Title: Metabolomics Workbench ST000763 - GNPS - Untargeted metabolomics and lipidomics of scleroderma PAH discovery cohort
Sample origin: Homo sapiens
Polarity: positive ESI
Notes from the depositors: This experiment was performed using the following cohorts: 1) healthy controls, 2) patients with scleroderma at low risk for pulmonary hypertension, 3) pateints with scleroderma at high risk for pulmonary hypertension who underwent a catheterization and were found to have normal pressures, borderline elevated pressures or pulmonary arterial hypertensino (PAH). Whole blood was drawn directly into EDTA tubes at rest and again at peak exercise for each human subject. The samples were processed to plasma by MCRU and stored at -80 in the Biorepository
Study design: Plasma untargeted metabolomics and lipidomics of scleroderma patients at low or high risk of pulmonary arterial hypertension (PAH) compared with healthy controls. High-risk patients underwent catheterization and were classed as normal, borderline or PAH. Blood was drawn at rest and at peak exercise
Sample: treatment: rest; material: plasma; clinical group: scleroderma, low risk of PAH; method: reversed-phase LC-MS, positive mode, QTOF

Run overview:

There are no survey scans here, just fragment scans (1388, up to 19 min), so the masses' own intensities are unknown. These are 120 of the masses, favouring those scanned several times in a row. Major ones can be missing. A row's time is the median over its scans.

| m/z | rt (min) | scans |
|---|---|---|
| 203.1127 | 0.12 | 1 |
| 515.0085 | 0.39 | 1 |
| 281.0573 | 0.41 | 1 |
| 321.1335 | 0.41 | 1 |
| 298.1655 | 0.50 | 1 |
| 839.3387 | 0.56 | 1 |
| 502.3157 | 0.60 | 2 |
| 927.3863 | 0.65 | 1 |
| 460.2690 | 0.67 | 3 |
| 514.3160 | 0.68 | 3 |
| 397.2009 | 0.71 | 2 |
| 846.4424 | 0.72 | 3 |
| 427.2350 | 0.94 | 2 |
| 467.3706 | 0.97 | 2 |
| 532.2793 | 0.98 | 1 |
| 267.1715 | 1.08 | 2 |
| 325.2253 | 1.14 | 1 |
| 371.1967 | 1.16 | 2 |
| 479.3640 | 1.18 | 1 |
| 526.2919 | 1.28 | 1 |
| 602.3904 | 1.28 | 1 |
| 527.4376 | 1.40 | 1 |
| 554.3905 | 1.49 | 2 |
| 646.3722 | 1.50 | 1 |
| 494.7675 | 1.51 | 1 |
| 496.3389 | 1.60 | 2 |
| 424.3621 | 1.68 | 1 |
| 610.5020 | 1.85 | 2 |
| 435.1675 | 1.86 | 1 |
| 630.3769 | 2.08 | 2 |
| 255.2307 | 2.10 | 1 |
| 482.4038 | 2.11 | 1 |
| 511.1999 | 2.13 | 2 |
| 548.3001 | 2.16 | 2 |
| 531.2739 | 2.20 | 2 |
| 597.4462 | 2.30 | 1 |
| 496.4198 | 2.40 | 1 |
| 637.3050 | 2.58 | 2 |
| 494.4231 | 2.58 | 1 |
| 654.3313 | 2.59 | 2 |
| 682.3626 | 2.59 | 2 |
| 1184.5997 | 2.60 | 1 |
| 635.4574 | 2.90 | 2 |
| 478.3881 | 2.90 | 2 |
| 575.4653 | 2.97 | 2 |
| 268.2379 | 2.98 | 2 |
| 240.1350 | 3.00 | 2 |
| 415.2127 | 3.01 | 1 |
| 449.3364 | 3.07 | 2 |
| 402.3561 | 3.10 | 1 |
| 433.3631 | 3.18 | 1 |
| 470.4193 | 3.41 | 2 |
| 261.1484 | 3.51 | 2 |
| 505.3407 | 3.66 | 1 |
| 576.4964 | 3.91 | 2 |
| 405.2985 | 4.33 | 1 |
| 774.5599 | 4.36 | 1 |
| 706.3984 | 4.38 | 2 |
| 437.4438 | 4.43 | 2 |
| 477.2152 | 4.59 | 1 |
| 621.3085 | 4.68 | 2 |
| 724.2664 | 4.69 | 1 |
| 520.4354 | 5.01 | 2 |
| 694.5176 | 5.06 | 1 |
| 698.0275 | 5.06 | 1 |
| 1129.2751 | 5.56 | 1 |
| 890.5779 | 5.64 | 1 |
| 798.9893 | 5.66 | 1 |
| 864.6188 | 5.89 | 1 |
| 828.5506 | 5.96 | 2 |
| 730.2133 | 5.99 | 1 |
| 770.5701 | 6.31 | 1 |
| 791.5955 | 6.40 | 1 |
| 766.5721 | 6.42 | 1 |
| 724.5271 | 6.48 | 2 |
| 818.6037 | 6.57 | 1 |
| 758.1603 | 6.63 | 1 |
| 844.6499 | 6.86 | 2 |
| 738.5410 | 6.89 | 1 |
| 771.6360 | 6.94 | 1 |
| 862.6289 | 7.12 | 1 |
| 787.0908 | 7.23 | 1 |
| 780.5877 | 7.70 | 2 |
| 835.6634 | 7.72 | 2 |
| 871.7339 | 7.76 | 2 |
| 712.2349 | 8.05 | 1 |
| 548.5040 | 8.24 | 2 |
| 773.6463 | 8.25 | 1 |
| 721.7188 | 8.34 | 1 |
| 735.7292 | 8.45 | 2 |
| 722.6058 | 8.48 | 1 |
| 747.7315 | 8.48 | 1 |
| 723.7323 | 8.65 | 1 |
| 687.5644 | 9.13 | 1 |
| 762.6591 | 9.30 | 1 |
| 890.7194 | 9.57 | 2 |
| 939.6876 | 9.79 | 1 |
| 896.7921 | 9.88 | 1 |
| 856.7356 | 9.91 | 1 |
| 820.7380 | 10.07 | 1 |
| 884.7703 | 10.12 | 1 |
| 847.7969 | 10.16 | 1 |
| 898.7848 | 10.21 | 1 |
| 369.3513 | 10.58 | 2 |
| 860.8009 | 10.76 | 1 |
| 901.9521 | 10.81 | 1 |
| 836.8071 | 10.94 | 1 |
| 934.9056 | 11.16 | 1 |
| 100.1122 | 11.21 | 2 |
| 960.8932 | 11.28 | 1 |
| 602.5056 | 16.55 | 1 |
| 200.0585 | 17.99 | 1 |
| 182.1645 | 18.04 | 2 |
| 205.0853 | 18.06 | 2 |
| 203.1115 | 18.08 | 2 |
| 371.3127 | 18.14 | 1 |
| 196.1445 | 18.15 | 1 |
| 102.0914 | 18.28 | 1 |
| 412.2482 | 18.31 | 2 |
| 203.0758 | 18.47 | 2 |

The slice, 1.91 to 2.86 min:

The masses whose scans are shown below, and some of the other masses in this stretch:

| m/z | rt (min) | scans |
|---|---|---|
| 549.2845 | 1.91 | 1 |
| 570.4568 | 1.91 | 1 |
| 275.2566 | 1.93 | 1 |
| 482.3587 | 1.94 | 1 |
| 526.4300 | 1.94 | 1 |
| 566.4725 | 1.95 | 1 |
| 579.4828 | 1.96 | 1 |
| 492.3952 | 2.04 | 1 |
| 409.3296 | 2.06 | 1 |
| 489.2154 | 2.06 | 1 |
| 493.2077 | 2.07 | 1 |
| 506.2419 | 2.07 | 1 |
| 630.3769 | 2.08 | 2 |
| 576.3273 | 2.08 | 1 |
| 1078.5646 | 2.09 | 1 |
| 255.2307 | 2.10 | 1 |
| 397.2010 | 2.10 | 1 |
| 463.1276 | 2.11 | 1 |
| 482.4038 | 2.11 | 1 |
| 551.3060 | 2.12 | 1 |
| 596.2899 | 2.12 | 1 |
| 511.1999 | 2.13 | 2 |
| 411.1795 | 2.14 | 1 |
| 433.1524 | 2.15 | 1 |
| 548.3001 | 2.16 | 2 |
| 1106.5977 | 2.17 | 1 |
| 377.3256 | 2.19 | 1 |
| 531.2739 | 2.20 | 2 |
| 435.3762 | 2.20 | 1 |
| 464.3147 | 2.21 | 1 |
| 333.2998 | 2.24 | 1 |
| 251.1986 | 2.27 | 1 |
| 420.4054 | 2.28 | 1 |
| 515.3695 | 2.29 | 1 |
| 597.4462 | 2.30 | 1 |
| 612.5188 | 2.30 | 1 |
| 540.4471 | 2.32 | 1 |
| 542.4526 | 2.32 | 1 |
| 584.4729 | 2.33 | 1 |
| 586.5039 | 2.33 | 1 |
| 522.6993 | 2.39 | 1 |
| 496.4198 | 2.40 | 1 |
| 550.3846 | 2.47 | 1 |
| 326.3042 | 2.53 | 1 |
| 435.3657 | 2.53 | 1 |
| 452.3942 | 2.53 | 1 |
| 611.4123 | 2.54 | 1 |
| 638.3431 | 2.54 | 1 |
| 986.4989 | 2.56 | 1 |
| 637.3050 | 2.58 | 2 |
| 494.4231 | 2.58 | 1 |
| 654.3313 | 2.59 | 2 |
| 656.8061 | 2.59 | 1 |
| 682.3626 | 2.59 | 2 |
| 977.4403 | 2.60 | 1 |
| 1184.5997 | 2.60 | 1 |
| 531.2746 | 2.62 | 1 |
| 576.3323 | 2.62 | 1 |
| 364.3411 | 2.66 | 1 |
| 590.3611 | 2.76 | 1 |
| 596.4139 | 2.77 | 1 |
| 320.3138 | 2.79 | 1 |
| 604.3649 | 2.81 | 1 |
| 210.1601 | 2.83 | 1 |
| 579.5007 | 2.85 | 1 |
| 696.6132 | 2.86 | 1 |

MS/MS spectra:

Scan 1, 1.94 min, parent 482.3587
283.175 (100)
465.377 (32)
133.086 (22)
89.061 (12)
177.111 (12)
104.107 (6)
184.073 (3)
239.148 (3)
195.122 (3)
Ion formula probably C24H53NO6P+.

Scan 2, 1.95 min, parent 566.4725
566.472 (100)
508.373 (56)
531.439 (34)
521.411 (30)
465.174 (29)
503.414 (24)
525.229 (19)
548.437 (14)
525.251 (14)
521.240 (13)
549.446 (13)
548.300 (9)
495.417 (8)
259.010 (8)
Losses from the precursor: NH3 to 549.446, H2O + NH3 to 531.439.

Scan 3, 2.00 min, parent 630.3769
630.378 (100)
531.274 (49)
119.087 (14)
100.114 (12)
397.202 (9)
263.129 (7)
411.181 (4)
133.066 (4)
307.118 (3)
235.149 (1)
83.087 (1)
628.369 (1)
Low-mass fragments fit 119.087 C9H11+. Ranked ion formulas (unconfirmed): C32H57NO9P+ 0.16; C39H52NO6+ 0.10.

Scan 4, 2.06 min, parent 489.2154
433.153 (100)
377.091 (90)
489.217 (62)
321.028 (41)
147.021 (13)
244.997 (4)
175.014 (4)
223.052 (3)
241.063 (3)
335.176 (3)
Ion formula probably C23H39O7P2+. This ion alone may not settle the call.
Peak assignments: 147.021 C5H8O3P+; 321.028 C11H15O7P2+; 377.091 C15H23O7P2+; 433.153 C19H31O7P2+ (loss of C4H8); 489.217 C23H39O7P2+ (precursor)

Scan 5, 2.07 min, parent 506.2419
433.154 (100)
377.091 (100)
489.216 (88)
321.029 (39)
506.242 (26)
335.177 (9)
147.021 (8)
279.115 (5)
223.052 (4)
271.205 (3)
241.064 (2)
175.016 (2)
C23H42NO7P2+; most likely C23H38O7P2 as [M+NH4]+. No structure assigned.
Possible structures for C23H38O7P2 [M+NH4]+ (probability): 0.18 CC(C)(C)c1cc(C(C)(C)C)c(OP2OCC3(CO2)COP(=O)(O)OC3)c(C(C)(C)C)c1 (in silico); 0.82 not listed
Peak assignments: 147.021 C5H8O3P+; 223.052 C11H12O3P+; 279.115 C15H20O3P+; 321.029 C11H15O7P2+; 335.177 C19H28O3P+; 377.091 C15H23O7P2+; 433.154 C19H31O7P2+ (loss of C4H11N); 489.216 C23H39O7P2+ (loss of NH3); 506.242 C23H42NO7P2+ (precursor)

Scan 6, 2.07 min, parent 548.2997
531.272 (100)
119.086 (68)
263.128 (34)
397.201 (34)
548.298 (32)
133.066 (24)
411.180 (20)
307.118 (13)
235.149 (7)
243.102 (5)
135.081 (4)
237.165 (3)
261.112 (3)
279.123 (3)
C33H42NO6+; most likely C33H38O6 as [M+NH4]+. No structure assigned.
Peak assignments: 119.086 C9H11+; 133.066 C9H9O+; 235.149 C18H19+; 243.102 C15H15O3+; 263.128 C15H19O4+; 307.118 C16H19O6+; 397.201 C24H29O5+; 411.180 C24H27O6+; 531.272 C33H39O6+ (loss of NH3); 548.298 C33H42NO6+ (precursor)

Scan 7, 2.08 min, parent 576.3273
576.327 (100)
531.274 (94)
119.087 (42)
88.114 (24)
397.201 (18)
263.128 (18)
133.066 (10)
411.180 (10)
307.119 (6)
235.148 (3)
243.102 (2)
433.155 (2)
Low-mass fragments fit 119.087 C9H11+. Ranked ion formulas (unconfirmed): C28H51NO9P+ 0.27.

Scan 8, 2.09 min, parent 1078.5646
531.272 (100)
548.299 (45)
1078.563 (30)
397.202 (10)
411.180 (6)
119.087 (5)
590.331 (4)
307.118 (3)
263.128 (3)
Appears at about the same time as scan 6, and the two masses fit one molecule, C33H38O6, as [M+NH4]+ there and [2M+NH4]+ here. The ion is then C66H80NO12+.

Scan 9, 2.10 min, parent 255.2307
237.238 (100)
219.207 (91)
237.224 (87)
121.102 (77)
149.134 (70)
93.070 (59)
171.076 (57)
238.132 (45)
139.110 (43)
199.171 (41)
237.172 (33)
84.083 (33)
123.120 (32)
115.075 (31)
No annotation.

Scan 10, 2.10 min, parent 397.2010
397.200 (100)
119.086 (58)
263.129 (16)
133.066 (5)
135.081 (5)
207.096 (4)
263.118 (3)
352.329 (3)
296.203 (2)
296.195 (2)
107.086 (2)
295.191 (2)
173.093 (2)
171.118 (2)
Ion formula C24H29O5+; adduct and structure open.
Possible structures for C24H30O6 [M+H-H2O]+ (probability): 0.21 Dimethyldibenzylidene sorbitol, Cc1ccc(C2OC3COC(c4ccc(C)c(C)c4)OC3C(C(O)CO)O2)cc1C; 0.04 Cc1ccc(C)c(C2OC3COC(c4cc(C)ccc4C)OC3C(C(O)CO)O2)c1; 0.75 not listed
Peak assignments: 119.086 C9H11+; 135.081 C9H11O+; 263.129 C15H19O4+; 397.200 C24H29O5+ (precursor)

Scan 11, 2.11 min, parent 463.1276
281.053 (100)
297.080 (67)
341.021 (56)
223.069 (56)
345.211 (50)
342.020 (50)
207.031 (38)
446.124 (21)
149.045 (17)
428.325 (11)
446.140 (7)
Reads as siloxane background ion.

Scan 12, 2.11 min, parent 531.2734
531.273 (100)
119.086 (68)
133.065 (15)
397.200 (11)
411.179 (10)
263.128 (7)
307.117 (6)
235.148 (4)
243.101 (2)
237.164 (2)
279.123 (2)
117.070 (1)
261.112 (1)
Appears at about the same time as scan 6, and together they fit one molecule, C33H38O6, as [M+NH4]+ there and [M+H]+ here. The ion is then C33H39O6+.
Peak assignments: 119.086 C9H11+; 133.065 C9H9O+; 235.148 C18H19+; 263.128 C15H19O4+; 307.117 C16H19O6+; 397.200 C24H29O5+; 411.179 C24H27O6+; 531.273 C33H39O6+ (precursor)

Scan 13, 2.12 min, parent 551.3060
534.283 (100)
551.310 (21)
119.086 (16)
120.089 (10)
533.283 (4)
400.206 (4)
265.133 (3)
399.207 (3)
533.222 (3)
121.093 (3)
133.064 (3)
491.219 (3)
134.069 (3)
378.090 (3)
Losses from the precursor: NH3 to 534.283. Low-mass fragments fit 119.086 C9H11+. Ranked ion formulas (unconfirmed): C28H47N4O3S2+ 0.14; C30H44N2NaO6+ 0.09.

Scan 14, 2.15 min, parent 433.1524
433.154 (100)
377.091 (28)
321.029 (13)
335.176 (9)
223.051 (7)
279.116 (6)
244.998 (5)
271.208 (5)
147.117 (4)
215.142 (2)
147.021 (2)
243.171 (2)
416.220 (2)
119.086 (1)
Ion formula probably C24H27NaO4P+. This ion alone may not settle the call.
Peak assignments: 119.086 C9H11+; 147.117 C11H15+; 244.998 C10H7NaO4P+; 321.029 C16H11NaO4P+; 377.091 C20H19NaO4P+ (loss of C4H8); 433.154 C24H27NaO4P+ (precursor)

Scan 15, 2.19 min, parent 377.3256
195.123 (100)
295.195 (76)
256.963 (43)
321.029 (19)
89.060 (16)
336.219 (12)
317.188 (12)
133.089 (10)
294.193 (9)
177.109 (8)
C21H45O5+; most likely C21H44O5 as [M+H]+. No structure assigned.

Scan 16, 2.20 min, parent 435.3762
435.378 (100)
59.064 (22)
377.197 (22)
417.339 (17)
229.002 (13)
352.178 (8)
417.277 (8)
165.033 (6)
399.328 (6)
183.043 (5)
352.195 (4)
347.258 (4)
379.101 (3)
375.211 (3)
Ion formula probably C23H51N2O5+. This ion alone may not settle the call.

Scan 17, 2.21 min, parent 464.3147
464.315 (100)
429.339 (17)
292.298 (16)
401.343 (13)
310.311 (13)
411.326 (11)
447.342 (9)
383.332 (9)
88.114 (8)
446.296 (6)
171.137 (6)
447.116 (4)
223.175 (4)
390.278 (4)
Ion formula C23H47NO6P+; adduct and structure open. A better scan would help confirm this.

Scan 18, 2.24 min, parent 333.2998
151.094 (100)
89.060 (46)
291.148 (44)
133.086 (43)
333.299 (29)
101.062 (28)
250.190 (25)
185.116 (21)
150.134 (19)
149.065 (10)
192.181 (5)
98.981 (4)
Ion formula probably C19H41O4+.

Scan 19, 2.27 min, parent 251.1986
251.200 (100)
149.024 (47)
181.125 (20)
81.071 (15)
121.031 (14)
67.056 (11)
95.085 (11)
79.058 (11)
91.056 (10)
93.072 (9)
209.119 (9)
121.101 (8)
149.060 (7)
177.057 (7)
Ion formula probably C16H27O2+. A better scan would help confirm this.

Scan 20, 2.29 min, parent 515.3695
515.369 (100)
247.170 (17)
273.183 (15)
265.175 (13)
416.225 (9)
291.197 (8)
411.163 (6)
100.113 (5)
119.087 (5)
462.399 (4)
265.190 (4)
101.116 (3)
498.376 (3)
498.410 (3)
Ion formula probably C30H52NaO5+. A better scan would help confirm this.

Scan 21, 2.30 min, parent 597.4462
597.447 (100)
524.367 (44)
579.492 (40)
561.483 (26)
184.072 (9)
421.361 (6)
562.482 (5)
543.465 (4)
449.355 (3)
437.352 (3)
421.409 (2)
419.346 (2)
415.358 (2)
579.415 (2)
Ion formula probably C36H62NaO5+. This ion alone may not settle the call.

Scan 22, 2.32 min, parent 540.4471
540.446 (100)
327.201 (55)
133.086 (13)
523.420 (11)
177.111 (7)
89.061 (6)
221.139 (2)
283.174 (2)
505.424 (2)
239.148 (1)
C28H62NO8+; most likely C28H58O8 as [M+NH4]+. No structure assigned.
Possible structures for C28H58O8 [M+NH4]+ (probability): 0.26 CCCCCCCCCCCCCCOCCOCCOCCOCCOCCOCCOCCO; 0.06 CCCCCCCCCCCCC(C)OCCOCCOCCOCCOCCOCCOCCO (in silico); 0.68 not listed
Peak assignments: 327.201 C14H31O8+; 523.420 C28H59O8+ (loss of NH3); 540.446 C28H62NO8+ (precursor)

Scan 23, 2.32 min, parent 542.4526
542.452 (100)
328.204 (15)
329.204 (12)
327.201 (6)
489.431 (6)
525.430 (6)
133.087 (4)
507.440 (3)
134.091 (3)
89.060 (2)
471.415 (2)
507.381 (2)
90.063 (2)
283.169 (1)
Ion formula probably C28H62NO8+. The selected precursor is its M+2 isotope peak.

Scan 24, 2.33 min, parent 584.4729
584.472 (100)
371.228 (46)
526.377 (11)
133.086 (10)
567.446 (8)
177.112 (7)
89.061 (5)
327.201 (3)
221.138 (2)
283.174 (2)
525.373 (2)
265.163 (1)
Tentatively CCCCCCCCCCCCCCOCCOCCOCCOCCOCCOCCOCCOCCO or a related isomer (C30H62O9, [M+NH4]+). Likely class: Organooxygen compounds.
Possible structures for C30H62O9 [M+NH4]+ (probability): 0.39 CCCCCCCCCCCCCCOCCOCCOCCOCCOCCOCCOCCOCCO; 0.05 CCCCCCCCCCCCC(C)OCCOCCOCCOCCOCCOCCOCCOCCO (in silico); 0.56 not listed
Peak assignments: 89.061 C4H9O2+; 133.086 C6H13O3+; 177.112 C8H17O4+; 327.201 C14H31O8+; 371.228 C16H35O9+; 567.446 C30H63O9+ (loss of NH3); 584.472 C30H66NO9+ (precursor)

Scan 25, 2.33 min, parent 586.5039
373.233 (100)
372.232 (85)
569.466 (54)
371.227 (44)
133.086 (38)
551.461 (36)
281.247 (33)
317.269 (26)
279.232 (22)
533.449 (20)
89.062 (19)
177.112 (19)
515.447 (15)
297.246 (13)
Ion formula C34H68NO6+; adduct and structure open. A better scan would help confirm this.

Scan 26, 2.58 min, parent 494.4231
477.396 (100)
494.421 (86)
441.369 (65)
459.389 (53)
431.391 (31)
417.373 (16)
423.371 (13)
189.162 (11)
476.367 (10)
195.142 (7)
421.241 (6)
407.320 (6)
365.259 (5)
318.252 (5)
Ion formula probably C30H56NO4+. A better scan would help confirm this.
Possible structures for C30H52O4 [M+NH4]+ (probability): 0.13 Fasciculol A, CC(CCC(O)C(C)(C)O)C1CCC2(C)C3=C(CCC12C)C1(C)CC(O)C(O)C(C)(C)C1CC3; 0.08 Aeruginosol C, CC(CCC(O)C(C)(C)O)C1CCC2(C)C3CCC4C(C)(CC(O)C(O)C4(C)C)C3=CCC12C; 0.79 not listed
Peak assignments: 417.373 C28H49O2+ (loss of C2H7NO2); 431.391 C29H51O2+ (loss of CH5NO2); 477.396 C30H53O4+ (loss of NH3); 494.421 C30H56NO4+ (precursor)

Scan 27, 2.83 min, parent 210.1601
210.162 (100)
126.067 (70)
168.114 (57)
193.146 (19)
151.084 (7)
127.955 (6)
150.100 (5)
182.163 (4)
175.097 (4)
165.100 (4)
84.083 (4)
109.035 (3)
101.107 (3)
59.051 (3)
Losses from the precursor: C3H6 to 168.114. Ranked ion formulas (unconfirmed): C11H20N3O+ 0.18.

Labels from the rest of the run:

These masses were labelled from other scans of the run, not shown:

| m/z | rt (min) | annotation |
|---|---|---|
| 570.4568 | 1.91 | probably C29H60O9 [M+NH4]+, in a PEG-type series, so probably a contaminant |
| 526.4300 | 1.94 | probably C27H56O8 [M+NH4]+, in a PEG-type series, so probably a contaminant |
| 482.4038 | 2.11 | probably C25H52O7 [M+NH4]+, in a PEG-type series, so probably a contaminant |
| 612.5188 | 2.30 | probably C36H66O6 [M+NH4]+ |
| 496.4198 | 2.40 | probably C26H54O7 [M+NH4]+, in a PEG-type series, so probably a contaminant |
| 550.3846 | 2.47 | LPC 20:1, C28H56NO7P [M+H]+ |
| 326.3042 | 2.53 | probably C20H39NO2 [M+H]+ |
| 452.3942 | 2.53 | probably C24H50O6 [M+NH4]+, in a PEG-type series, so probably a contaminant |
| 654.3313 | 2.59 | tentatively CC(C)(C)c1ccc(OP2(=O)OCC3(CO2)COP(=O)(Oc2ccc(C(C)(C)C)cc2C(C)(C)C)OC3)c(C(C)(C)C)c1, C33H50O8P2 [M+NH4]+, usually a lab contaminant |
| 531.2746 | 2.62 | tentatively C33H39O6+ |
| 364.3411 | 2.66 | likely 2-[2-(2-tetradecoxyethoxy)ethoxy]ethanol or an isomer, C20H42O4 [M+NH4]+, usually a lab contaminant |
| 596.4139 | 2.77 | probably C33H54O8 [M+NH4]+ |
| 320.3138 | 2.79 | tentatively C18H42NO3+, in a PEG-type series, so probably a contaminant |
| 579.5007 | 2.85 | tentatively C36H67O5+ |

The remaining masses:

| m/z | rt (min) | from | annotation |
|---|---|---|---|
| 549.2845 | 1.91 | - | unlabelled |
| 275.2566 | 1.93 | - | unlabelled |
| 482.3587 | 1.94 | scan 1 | tentatively C24H53NO6P+ |
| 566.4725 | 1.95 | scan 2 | unlabelled |
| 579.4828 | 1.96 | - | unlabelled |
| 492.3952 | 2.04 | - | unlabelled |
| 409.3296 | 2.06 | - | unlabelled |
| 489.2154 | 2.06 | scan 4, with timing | probably [M+H]+ of the molecule that gives 506.2419 (C23H38O7P2) |
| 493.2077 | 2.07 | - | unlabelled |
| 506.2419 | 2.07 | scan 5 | probably C23H38O7P2 [M+NH4]+ |
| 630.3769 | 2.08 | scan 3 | unlabelled |
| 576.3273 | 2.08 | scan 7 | unlabelled |
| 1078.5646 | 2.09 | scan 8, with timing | probably [2M+NH4]+ of the molecule that gives 548.3001 (C33H38O6) |
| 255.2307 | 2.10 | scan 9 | unlabelled |
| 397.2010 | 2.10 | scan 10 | C24H29O5+ |
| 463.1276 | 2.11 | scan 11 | probably a siloxane background ion |
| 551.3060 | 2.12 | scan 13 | unlabelled |
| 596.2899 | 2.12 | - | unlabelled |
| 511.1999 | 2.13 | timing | probably [M+Na]+ of the molecule that gives 506.2419 (C23H38O7P2) |
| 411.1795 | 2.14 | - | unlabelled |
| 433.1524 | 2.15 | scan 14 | tentatively C24H27NaO4P+ |
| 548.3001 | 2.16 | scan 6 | probably C33H38O6 [M+NH4]+ |
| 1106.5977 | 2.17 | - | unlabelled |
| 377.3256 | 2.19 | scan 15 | probably C21H44O5 [M+H]+ |
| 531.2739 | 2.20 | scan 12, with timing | probably [M+H]+ of the molecule that gives 548.3001 (C33H38O6) |
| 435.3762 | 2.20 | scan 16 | tentatively C23H51N2O5+ |
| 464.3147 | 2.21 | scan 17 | probably C23H47NO6P+ |
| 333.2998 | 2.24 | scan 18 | tentatively C19H41O4+ |
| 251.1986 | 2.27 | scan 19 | tentatively C16H27O2+ |
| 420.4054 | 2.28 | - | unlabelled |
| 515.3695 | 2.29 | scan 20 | tentatively C30H52NaO5+ |
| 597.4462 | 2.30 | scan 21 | tentatively C36H62NaO5+ |
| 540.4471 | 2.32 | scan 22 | probably C28H58O8 [M+NH4]+, in a PEG-type series, so probably a contaminant |
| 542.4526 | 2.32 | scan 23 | perhaps an isotope peak of C28H62NO8+ |
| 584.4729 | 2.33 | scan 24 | tentatively CCCCCCCCCCCCCCOCCOCCOCCOCCOCCOCCOCCOCCO or an isomer, C30H62O9 [M+NH4]+, usually a lab contaminant |
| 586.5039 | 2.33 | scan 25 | probably C34H68NO6+ |
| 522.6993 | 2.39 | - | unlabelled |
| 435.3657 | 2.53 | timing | probably [M+H]+ of the molecule that gives 452.3942 (C24H50O6), in a PEG-type series, so probably a contaminant |
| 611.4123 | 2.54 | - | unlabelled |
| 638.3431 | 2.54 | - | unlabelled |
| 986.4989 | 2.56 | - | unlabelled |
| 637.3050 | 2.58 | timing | probably [M+H]+ of the molecule that gives 654.3313 (C33H50O8P2), usually a lab contaminant |
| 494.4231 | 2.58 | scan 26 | tentatively C30H56NO4+ |
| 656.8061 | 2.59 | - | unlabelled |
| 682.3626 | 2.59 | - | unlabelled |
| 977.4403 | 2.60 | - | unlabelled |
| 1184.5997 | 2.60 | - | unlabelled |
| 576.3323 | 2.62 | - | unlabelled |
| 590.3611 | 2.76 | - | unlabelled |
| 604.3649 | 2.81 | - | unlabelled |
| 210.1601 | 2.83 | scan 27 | unlabelled |
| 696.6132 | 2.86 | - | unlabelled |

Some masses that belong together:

- At 2.07 min, 3 masses probably come from one molecule, C23H38O7P2: 506.2419 [M+NH4]+, 489.2154 [M+H]+ and 511.1999 [M+Na]+.
- At 2.16 min, 3 masses probably come from one molecule, C33H38O6: 548.3001 [M+NH4]+, 531.2739 [M+H]+ and 1078.5646 [2M+NH4]+.
- At 2.53 min, 2 masses probably come from one molecule, C24H50O6, in a PEG-type series, so probably a contaminant: 452.3942 [M+NH4]+ and 435.3657 [M+H]+.
- At 2.59 min, 2 masses probably come from one molecule, tentatively CC(C)(C)c1ccc(OP2(=O)OCC3(CO2)COP(=O)(Oc2ccc(C(C)(C)C)cc2C(C)(C)C)OC3)c(C(C)(C)C)c1 (C33H50O8P2), usually a lab contaminant: 654.3313 [M+NH4]+ and 637.3050 [M+H]+.